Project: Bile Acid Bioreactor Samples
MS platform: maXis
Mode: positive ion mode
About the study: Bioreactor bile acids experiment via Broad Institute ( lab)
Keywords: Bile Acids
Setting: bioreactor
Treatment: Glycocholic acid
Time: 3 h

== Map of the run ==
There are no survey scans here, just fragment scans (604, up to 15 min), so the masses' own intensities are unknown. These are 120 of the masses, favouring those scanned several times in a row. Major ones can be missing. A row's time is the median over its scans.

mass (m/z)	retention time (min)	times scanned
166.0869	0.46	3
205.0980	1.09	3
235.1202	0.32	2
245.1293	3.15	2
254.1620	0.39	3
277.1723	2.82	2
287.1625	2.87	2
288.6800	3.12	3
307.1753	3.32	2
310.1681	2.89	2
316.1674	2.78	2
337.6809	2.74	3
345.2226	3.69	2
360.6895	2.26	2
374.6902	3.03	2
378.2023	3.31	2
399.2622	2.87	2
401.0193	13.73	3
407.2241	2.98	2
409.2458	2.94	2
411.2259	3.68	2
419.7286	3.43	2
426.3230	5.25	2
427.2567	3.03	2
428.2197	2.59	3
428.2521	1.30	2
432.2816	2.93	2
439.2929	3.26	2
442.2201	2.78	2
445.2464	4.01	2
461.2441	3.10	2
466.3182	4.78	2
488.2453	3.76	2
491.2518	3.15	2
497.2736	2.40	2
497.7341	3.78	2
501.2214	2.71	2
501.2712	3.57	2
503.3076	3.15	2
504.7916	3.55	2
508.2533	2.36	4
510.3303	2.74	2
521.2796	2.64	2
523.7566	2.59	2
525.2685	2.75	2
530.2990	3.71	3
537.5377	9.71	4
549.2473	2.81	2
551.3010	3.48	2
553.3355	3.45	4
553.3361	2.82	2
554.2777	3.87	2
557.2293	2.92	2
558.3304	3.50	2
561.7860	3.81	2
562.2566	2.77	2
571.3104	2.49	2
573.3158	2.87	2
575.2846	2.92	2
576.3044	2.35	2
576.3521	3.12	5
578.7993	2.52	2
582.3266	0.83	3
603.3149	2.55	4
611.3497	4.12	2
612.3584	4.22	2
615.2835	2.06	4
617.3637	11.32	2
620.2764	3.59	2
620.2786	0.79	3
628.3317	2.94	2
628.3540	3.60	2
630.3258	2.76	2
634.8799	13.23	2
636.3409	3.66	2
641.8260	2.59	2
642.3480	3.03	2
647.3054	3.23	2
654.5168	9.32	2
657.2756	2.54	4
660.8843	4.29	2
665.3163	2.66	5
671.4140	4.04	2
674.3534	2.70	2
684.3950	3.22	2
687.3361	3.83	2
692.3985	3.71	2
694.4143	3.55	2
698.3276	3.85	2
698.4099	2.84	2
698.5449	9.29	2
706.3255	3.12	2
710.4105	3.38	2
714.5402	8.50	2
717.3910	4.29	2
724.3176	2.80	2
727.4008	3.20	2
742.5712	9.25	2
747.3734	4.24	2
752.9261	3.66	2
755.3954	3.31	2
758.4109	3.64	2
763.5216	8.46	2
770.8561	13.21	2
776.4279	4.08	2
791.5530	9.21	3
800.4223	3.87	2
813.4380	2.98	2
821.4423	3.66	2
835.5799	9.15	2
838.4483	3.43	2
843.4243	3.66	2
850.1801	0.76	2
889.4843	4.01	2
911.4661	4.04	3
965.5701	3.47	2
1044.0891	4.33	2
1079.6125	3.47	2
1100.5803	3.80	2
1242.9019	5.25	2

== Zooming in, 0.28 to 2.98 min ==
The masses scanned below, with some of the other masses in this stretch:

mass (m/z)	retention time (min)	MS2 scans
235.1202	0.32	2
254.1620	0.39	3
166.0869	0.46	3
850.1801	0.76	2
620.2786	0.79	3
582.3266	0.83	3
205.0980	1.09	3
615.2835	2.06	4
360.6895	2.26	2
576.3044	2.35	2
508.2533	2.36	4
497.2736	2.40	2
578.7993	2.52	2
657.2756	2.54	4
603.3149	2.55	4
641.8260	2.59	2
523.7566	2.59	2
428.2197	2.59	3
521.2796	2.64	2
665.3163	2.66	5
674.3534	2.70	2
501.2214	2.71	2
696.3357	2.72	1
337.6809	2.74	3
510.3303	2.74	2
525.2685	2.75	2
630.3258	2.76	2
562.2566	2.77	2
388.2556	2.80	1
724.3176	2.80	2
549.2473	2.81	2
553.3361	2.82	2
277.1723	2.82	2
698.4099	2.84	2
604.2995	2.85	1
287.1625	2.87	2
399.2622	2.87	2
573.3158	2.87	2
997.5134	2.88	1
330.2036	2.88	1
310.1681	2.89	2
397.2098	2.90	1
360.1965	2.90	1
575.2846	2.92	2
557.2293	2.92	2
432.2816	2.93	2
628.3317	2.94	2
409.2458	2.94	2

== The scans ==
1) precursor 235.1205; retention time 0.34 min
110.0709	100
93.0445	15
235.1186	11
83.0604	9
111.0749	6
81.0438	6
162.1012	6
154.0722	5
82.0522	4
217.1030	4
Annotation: Likely Cyclo(his-pro), O=C1C(Cc2cnc[nH]2)N=C(O)C2CCCN12 (C11H14N4O2, [M+H]+). A better scan would help confirm this.
Chance of each structure for C11H14N4O2 [M+H]+:
  Cyclo(his-pro), O=C1C(Cc2cnc[nH]2)N=C(O)C2CCCN12 0.76
  not listed 0.24
Assigned peaks:
  m/z 235.1186 C11H15N4O2+ (precursor)
  m/z 110.0709 C5H8N3+ histidine immonium
  m/z 93.0445 C5H5N2+ (C6H10N2O2 lost)
  m/z 83.0604 C4H7N2+ from *Cc1cnc[nH]1
  m/z 81.0438 C4H5N2+ from *Cc1cnc[nH]1

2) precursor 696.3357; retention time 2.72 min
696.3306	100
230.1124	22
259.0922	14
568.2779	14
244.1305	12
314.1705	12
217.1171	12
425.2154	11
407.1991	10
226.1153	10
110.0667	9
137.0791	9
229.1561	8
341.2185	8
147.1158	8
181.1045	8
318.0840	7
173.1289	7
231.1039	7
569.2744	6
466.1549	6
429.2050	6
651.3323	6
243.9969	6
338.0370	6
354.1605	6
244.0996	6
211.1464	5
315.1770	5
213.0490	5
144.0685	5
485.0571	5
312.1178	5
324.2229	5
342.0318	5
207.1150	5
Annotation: Ion C32H47N7NaO9+, likely [M+Na]+ of C32H47N7O9; structure open. This ion alone may not settle the call.
Assigned peaks:
  m/z 696.3306 C32H47N7NaO9+ (precursor)
  m/z 568.2779 C29H38N5O7+ (C3H9N2NaO2 lost)
  m/z 466.1549 C17H25N5NaO9+
  m/z 338.0370 C11H8N5O8+
  m/z 230.1124 C8H13N7Na+
  m/z 229.1561 C14H22NaO+
  m/z 226.1153 C5H16N5O5+
  m/z 217.1171 C8H14N6Na+
  m/z 173.1289 C8H17N2O2+
  m/z 144.0685 C9H8N2+•

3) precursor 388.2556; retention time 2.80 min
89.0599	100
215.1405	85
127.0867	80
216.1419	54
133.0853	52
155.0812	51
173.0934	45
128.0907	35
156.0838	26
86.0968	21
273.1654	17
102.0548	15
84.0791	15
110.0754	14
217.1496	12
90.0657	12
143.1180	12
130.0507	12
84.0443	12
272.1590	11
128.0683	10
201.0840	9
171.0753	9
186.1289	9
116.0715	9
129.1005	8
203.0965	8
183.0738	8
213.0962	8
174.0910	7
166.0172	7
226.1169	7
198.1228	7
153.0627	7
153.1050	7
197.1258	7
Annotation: The ion is C16H38NO9+. A better scan would help confirm this. Much of the strong signal is not assigned to this ion.

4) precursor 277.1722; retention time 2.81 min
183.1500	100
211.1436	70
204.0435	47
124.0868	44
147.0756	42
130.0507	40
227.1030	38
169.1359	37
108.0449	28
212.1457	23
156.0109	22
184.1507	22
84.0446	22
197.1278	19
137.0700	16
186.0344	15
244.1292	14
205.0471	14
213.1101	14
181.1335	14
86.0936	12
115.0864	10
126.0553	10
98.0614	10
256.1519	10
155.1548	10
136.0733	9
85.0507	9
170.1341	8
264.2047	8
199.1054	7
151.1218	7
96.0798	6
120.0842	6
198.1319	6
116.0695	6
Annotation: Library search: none. Formula: undetermined.

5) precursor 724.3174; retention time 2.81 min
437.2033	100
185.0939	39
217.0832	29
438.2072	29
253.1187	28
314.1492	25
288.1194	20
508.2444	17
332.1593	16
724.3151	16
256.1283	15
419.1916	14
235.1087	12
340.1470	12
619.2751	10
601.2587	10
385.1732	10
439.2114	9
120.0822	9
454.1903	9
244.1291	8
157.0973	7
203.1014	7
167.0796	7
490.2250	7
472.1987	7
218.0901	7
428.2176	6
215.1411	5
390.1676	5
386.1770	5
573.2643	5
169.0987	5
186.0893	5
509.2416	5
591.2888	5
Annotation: Ion C31H46N7O13+, likely [M+H]+ of C31H45N7O13; structure open. Class: Polypeptides.
Chance of each structure for C31H45N7O13 [M+H]+:
  CC(NC(=O)C(CCC(=O)O)NC(=O)C(N)CO)C(=O)N1CCCC1C(=O)NC(CO)C(=O)NC(Cc1ccccc1)C(=O)NC(CO)C(=O)O (in silico) 0.16
  CC(NC(=O)C(CO)NC(=O)C(N)CCC(=O)O)C(=O)N1CCCC1C(=O)NC(CO)C(=O)NC(Cc1ccccc1)C(=O)NC(CO)C(=O)O (in silico) 0.04
  not listed 0.80
Assigned peaks:
  m/z 724.3151 C31H46N7O13+ (precursor)
  m/z 591.2888 C25H43N4O12+ (C6H3N3O lost)
  m/z 454.1903 C14H28N7O10+
  m/z 428.2176 C23H30N3O5+
  m/z 340.1470 C10H22N5O8+
  m/z 314.1492 C17H20N3O3+
  m/z 288.1194 C11H18N3O6+
  m/z 253.1187 C12H17N2O4+
  m/z 244.1291 C10H18N3O4+
  m/z 235.1087 C12H15N2O3+
  m/z 217.0832 C9H9N6O+
  m/z 185.0939 C11H11N3+•
  m/z 157.0973 C7H13N2O2+

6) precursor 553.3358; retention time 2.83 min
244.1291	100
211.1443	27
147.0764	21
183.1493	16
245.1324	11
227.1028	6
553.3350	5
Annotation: Tentatively CC(C)CC(N)C(=O)N1CCCC1C(=O)NC(C(=O)N1CCCC1C(=O)NC(CCC(N)=O)C(=O)O)C(C)C or a related isomer (C26H44N6O7, [M+H]+).
Assigned peaks:
  m/z 553.3350 C26H45N6O7+ (precursor)
  m/z 244.1291 C10H18N3O4+
  m/z 227.1028 C10H15N2O4+
  m/z 211.1443 C11H19N2O2+
  m/z 183.1493 C10H19N2O+
  m/z 147.0764 C5H11N2O3+

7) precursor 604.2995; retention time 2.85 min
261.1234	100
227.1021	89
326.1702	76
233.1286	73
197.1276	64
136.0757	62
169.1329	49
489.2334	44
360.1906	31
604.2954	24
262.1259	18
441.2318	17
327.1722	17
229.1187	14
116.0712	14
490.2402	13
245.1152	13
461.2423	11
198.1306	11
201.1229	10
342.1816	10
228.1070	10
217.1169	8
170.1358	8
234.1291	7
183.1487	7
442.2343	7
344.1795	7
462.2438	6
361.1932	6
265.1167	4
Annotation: Likely beta-casochemotide-1, CC(C)C(NC(=O)C1CCCN1C(=O)C(N)Cc1ccc(O)cc1)C(=O)NC(CCC(=O)O)C(=O)N1CCCC1C(=O)O or a close isomer (C29H41N5O9, [M+H]+). Class: Polypeptides.
Assigned peaks:
  m/z 604.2954 C29H42N5O9+ (precursor)
  m/z 489.2334 C24H33N4O7+ (C5H9NO2 lost)
  m/z 462.2438 C20H36N3O9+ (C9H6N2 lost)
  m/z 360.1906 C16H28N2O7+•
  m/z 342.1816 C19H24N3O3+
  m/z 326.1702 C15H24N3O5+
  m/z 261.1234 C14H17N2O3+
  m/z 245.1152 C13H15N3O2+•
  m/z 233.1286 C13H17N2O2+
  m/z 229.1187 C10H17N2O4+
  m/z 227.1021 C10H15N2O4+
  m/z 201.1229 C9H17N2O3+
  m/z 197.1276 C8H15N5O+•
  m/z 183.1487 C10H19N2O+
  m/z 169.1329 C9H17N2O+
  m/z 136.0757 C8H10NO+
  m/z 116.0712 C5H10NO2+

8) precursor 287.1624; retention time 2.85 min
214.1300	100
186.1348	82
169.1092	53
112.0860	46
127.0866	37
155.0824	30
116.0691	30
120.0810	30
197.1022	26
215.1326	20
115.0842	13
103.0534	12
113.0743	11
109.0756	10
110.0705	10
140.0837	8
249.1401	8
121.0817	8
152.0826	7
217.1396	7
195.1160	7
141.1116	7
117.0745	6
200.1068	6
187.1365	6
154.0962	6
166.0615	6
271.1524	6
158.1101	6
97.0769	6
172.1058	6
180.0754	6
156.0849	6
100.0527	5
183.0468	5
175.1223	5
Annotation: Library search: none. Formula: undetermined. Low-mass fragments fit 127.0866 C6H11N2O+, 120.0810 C8H10N+, 109.0756 C6H9N2+.

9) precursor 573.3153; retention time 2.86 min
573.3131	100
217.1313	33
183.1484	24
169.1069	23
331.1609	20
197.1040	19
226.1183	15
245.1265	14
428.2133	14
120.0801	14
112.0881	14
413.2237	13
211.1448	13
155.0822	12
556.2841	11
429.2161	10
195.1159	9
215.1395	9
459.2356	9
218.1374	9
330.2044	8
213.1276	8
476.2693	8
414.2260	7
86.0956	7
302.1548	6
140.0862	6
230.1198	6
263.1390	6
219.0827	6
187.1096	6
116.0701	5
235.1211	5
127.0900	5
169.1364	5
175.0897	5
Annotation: Ion C27H41N8O6+, likely [M+H]+ of C27H40N8O6; structure open. Class: Polypeptides. A better scan would help confirm this.
Assigned peaks:
  m/z 573.3131 C27H41N8O6+ (precursor)
  m/z 459.2356 C22H31N6O5+ (C5H10N2O lost)
  m/z 428.2133 C16H28N8O6+•
  m/z 414.2260 C20H28N7O3+ (C7H13NO3 lost)
  m/z 331.1609 C13H23N4O6+
  m/z 330.2044 C16H24N7O+
  m/z 302.1548 C21H20NO+
  m/z 263.1390 C14H19N2O3+
  m/z 245.1265 C10H13N8+
  m/z 235.1211 C13H17NO3+•
  m/z 226.1183 C10H16N3O3+
  m/z 215.1395 C10H19N2O3+
  m/z 213.1276 C15H17O+
  m/z 211.1448 C11H19N2O2+
  m/z 197.1040 C8H13N4O2+
  m/z 187.1096 C11H13N3+•
  m/z 183.1484 C10H19N2O+
  m/z 155.0822 C7H11N2O2+
  m/z 120.0801 C8H10N+
  m/z 116.0701 C5H10NO2+
  m/z 86.0956 C5H12N+

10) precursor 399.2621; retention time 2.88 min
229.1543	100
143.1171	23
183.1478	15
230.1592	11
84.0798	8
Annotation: Ion C19H35N4O5+, likely [M+H]+ of C19H34N4O5; structure open. A better scan would help confirm this.
Chance of each structure for C19H34N4O5 [M+H]+:
  CCC(C)C(NC(=O)C1CCCN1C(=O)C(NC(=O)C(C)N)C(C)C)C(=O)O 0.18
  not listed 0.82
Assigned peaks:
  m/z 229.1543 C11H21N2O3+ (C8H14N2O2 lost)
  m/z 143.1171 C7H15N2O+
  m/z 84.0798 C5H10N+

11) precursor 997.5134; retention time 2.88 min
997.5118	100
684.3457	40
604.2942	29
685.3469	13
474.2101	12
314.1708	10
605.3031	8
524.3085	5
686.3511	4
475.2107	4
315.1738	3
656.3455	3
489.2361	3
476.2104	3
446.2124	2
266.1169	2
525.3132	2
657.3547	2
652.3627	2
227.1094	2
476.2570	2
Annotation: Tentative composition C46H69N12O13+.
Assigned peaks:
  m/z 997.5118 C46H69N12O13+ (precursor)
  m/z 314.1708 C14H24N3O5+
  m/z 266.1169 C17H16NO2+

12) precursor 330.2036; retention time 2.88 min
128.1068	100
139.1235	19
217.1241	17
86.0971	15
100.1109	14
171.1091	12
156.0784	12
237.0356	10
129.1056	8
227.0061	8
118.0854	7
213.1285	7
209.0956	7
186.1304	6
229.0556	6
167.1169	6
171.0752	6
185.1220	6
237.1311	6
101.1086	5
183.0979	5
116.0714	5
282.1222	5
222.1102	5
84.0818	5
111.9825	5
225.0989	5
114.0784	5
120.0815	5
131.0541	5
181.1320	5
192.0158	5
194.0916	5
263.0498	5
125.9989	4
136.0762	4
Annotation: Tentative composition C15H28N3O5+.
Assigned peaks:
  m/z 183.0979 C5H15N2O5+ (C10H13N lost)
  m/z 139.1235 C8H15N2+ (C7H13NO5 lost)
  m/z 136.0762 C8H10NO+ (C7H18N2O4 lost)
  m/z 128.1068 C7H14NO+
  m/z 120.0815 C8H10N+
  m/z 118.0854 C5H12NO2+
  m/z 116.0714 C5H10NO2+
  m/z 86.0971 C5H12N+

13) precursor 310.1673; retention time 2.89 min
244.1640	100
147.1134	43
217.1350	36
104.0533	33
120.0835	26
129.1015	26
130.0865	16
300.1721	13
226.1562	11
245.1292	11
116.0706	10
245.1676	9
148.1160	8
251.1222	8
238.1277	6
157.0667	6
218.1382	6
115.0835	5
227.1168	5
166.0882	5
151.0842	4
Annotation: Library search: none. Formula: undetermined. Low-mass fragments fit 130.0865 C6H12NO2+, 116.0706 C5H10NO2+.

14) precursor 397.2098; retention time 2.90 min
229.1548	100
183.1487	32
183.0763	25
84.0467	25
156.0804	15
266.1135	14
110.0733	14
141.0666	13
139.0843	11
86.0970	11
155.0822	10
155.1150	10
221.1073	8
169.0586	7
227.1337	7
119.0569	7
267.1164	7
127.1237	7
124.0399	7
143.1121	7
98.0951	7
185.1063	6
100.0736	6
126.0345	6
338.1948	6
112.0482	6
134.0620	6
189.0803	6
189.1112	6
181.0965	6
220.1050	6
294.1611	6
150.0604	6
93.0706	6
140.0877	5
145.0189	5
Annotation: Tentative composition C18H29N4O6+.
Assigned peaks:
  m/z 266.1135 C12H16N3O4+ (C6H13NO2 lost)
  m/z 229.1548 C11H21N2O3+ (C7H8N2O3 lost)
  m/z 221.1073 C15H13N2+
  m/z 183.1487 C10H19N2O+
  m/z 183.0763 C8H11N2O3+
  m/z 181.0965 C9H13N2O2+
  m/z 156.0804 C11H10N+
  m/z 155.0822 C7H11N2O2+
  m/z 141.0666 C6H9N2O2+
  m/z 127.1237 C7H15N2+
  m/z 124.0399 C6H6NO2+
  m/z 93.0706 C7H9+
  m/z 86.0970 C5H12N+

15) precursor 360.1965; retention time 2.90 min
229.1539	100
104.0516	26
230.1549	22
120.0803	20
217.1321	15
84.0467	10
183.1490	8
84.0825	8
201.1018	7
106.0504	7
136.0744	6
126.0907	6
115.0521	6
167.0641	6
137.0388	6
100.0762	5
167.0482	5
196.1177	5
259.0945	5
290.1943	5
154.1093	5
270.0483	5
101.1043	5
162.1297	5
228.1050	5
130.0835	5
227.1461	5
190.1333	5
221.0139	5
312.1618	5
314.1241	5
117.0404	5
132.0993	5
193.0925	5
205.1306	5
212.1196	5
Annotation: Tentative composition C16H30N3O4S+.
Chance of each structure for C16H29N3O4S [M+H]+:
  Met-Pro-Ile, CCC(C)C(NC(=O)C1CCCN1C(=O)C(N)CCSC)C(=O)O 0.22
  CSCCC(N)C(=O)N1CCC(C(=O)NC(C(=O)O)C(C)C)CC1 0.16
  Met-Pro-Leu, CSCCC(N)C(=O)N1CCCC1C(=O)NC(CC(C)C)C(=O)O 0.06
  Met-Ile-Pro, CCC(C)C(NC(=O)C(N)CCSC)C(=O)N1CCCC1C(=O)O 0.04
  not listed 0.52
Assigned peaks:
  m/z 229.1539 C11H21N2O3+ (C5H9NOS lost)
  m/z 228.1050 C11H18NO2S+ (C5H12N2O2 lost)
  m/z 227.1461 C13H23OS+ (C3H7N3O3 lost)
  m/z 190.1333 C11H16N3+
  m/z 183.1490 C10H19N2O+ (C6H11NO3S lost)
  m/z 167.0641 C8H11N2S+ (C8H19NO4 lost)
  m/z 167.0482 C4H11N2O3S+ (C12H19NO lost)
  m/z 126.0907 C7H12NO+
  m/z 120.0803 C8H10N+
  m/z 106.0504 C3H8NO3+
  m/z 100.0762 C5H10NO+

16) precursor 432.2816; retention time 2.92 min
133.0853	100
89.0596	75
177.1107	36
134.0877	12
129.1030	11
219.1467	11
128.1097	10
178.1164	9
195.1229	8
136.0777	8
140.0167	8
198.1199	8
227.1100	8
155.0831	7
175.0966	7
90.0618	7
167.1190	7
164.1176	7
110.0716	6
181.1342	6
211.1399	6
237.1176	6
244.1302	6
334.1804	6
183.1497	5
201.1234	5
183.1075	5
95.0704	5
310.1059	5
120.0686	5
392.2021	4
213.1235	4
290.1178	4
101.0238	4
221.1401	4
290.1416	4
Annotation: Tentative composition C18H42NO10+.
Assigned peaks:
  m/z 195.1229 C8H19O5+
  m/z 175.0966 C8H15O4+
  m/z 133.0853 C6H13O3+
  m/z 101.0238 C4H5O3+
  m/z 89.0596 C4H9O2+

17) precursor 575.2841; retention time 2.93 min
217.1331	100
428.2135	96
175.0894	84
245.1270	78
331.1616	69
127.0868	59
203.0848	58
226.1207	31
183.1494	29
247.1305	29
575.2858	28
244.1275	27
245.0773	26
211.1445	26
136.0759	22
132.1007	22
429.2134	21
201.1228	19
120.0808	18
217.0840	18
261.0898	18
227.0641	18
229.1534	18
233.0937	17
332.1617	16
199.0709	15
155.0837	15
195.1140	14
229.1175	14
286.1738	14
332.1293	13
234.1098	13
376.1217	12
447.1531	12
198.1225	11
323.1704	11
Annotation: Ion C27H39N6O8+, likely [M+H]+ of C27H38N6O8; structure open.
Chance of each structure for C27H38N6O8 [M+H]+:
  CC(NC(=O)CNC(=O)C1CCCN1C(=O)C1CCCN1C(=O)C(N)Cc1ccccc1)C(=O)NC(CO)C(=O)O (in silico) 0.14
  NC(=O)CCC(NC(=O)C1CCCN1C(=O)C1CCCN1C(=O)C(N)Cc1ccccc1)C(=O)NC(CO)C(=O)O 0.07
  not listed 0.79
Assigned peaks:
  m/z 575.2858 C27H39N6O8+ (precursor)
  m/z 447.1531 C20H23N4O8+ (C7H16N2 lost)
  m/z 429.2134 C22H29N4O5+ (C5H10N2O3 lost)
  m/z 428.2135 C18H30N5O7+ (C9H9NO lost)
  m/z 331.1616 C13H23N4O6+
  m/z 286.1738 C11H22N6O3+•
  m/z 261.0898 C16H11N3O+•
  m/z 247.1305 C11H15N6O+
  m/z 245.1270 C12H15N5O+•
  m/z 245.0773 C9H13N2O6+
  m/z 244.1275 C8H16N6O3+•
  m/z 229.1175 C10H17N2O4+
  m/z 217.1331 C13H17N2O+
  m/z 217.0840 C9H9N6O+
  m/z 211.1445 C11H19N2O2+
  m/z 203.0848 C16H11+
  m/z 201.1228 C9H17N2O3+
  m/z 199.0709 C8H11N2O4+
  m/z 198.1225 C7H14N6O+•
  m/z 183.1494 C10H19N2O+
  m/z 136.0759 C8H10NO+
  m/z 127.0868 C6H11N2O+
  m/z 120.0808 C8H10N+

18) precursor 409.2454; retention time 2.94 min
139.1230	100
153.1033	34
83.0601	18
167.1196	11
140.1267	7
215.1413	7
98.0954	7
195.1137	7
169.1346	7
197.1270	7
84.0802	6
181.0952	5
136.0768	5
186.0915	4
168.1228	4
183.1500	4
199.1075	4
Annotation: Tentative composition C20H33N4O5+. The call may need more than this one scan.
Chance of each structure for C20H32N4O5 [M+H]+:
  Lys-Val-Tyr, CC(C)C(NC(=O)C(N)CCCCN)C(=O)NC(Cc1ccc(O)cc1)C(=O)O 0.36
  not listed 0.64
Assigned peaks:
  m/z 199.1075 C9H15N2O3+
  m/z 195.1137 C10H15N2O2+
  m/z 186.0915 C12H12NO+
  m/z 183.1500 C10H19N2O+
  m/z 169.1346 C9H17N2O+
  m/z 139.1230 C8H15N2+
  m/z 136.0768 C8H10NO+
  m/z 84.0802 C5H10N+
  m/z 83.0601 C4H7N2+

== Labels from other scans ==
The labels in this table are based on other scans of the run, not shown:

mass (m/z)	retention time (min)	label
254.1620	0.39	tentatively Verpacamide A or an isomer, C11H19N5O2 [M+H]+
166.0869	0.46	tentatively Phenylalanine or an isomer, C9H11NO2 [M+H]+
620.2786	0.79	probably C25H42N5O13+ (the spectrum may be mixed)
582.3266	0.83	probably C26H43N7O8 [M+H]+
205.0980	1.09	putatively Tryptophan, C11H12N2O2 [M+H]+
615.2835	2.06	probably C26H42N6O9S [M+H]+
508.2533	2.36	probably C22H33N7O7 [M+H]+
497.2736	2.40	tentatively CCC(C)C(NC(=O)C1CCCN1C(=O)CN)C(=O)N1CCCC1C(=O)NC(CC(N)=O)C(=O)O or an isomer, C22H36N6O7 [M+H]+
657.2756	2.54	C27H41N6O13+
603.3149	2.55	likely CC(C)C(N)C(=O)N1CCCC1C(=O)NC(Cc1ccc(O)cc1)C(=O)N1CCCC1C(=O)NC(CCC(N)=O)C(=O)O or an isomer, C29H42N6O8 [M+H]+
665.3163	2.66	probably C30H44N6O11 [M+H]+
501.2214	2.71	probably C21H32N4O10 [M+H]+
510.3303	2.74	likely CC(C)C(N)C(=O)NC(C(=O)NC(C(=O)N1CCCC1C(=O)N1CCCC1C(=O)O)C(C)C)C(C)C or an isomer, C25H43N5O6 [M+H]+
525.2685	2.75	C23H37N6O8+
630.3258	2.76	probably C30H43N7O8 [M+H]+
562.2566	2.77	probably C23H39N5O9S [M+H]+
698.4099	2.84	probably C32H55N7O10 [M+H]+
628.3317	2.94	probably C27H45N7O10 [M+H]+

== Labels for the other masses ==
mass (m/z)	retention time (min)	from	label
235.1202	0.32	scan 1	likely Cyclo(his-pro), C11H14N4O2 [M+H]+
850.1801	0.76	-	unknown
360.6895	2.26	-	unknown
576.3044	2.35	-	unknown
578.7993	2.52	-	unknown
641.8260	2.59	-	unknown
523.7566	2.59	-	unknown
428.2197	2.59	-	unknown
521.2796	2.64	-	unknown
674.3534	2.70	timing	probably [M+H]+ of the molecule that gives 696.3357 (C32H47N7O9)
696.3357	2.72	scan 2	probably C32H47N7O9 [M+Na]+
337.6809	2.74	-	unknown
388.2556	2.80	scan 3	probably C16H38NO9+ (the spectrum may be mixed)
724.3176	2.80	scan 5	probably C31H45N7O13 [M+H]+
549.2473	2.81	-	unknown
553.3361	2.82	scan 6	tentatively CC(C)CC(N)C(=O)N1CCCC1C(=O)NC(C(=O)N1CCCC1C(=O)NC(CCC(N)=O)C(=O)O)C(C)C or an isomer, C26H44N6O7 [M+H]+
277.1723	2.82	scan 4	unknown
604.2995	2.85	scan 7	likely beta-casochemotide-1 or an isomer, C29H41N5O9 [M+H]+
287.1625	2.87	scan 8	unknown
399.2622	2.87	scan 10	probably C19H34N4O5 [M+H]+
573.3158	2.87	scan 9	probably C27H40N8O6 [M+H]+
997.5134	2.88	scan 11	tentatively C46H69N12O13+
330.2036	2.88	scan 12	tentatively C15H28N3O5+
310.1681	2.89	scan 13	unknown
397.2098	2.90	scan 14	tentatively C18H29N4O6+
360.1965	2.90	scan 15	tentatively C16H30N3O4S+
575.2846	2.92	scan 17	probably C27H38N6O8 [M+H]+
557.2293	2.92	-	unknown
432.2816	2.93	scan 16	tentatively C18H42NO10+
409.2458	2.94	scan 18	tentatively C20H33N4O5+

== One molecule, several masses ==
- At 2.72 min, 2 masses probably come from one molecule, C32H47N7O9: 696.3357 [M+Na]+ and 674.3534 [M+H]+.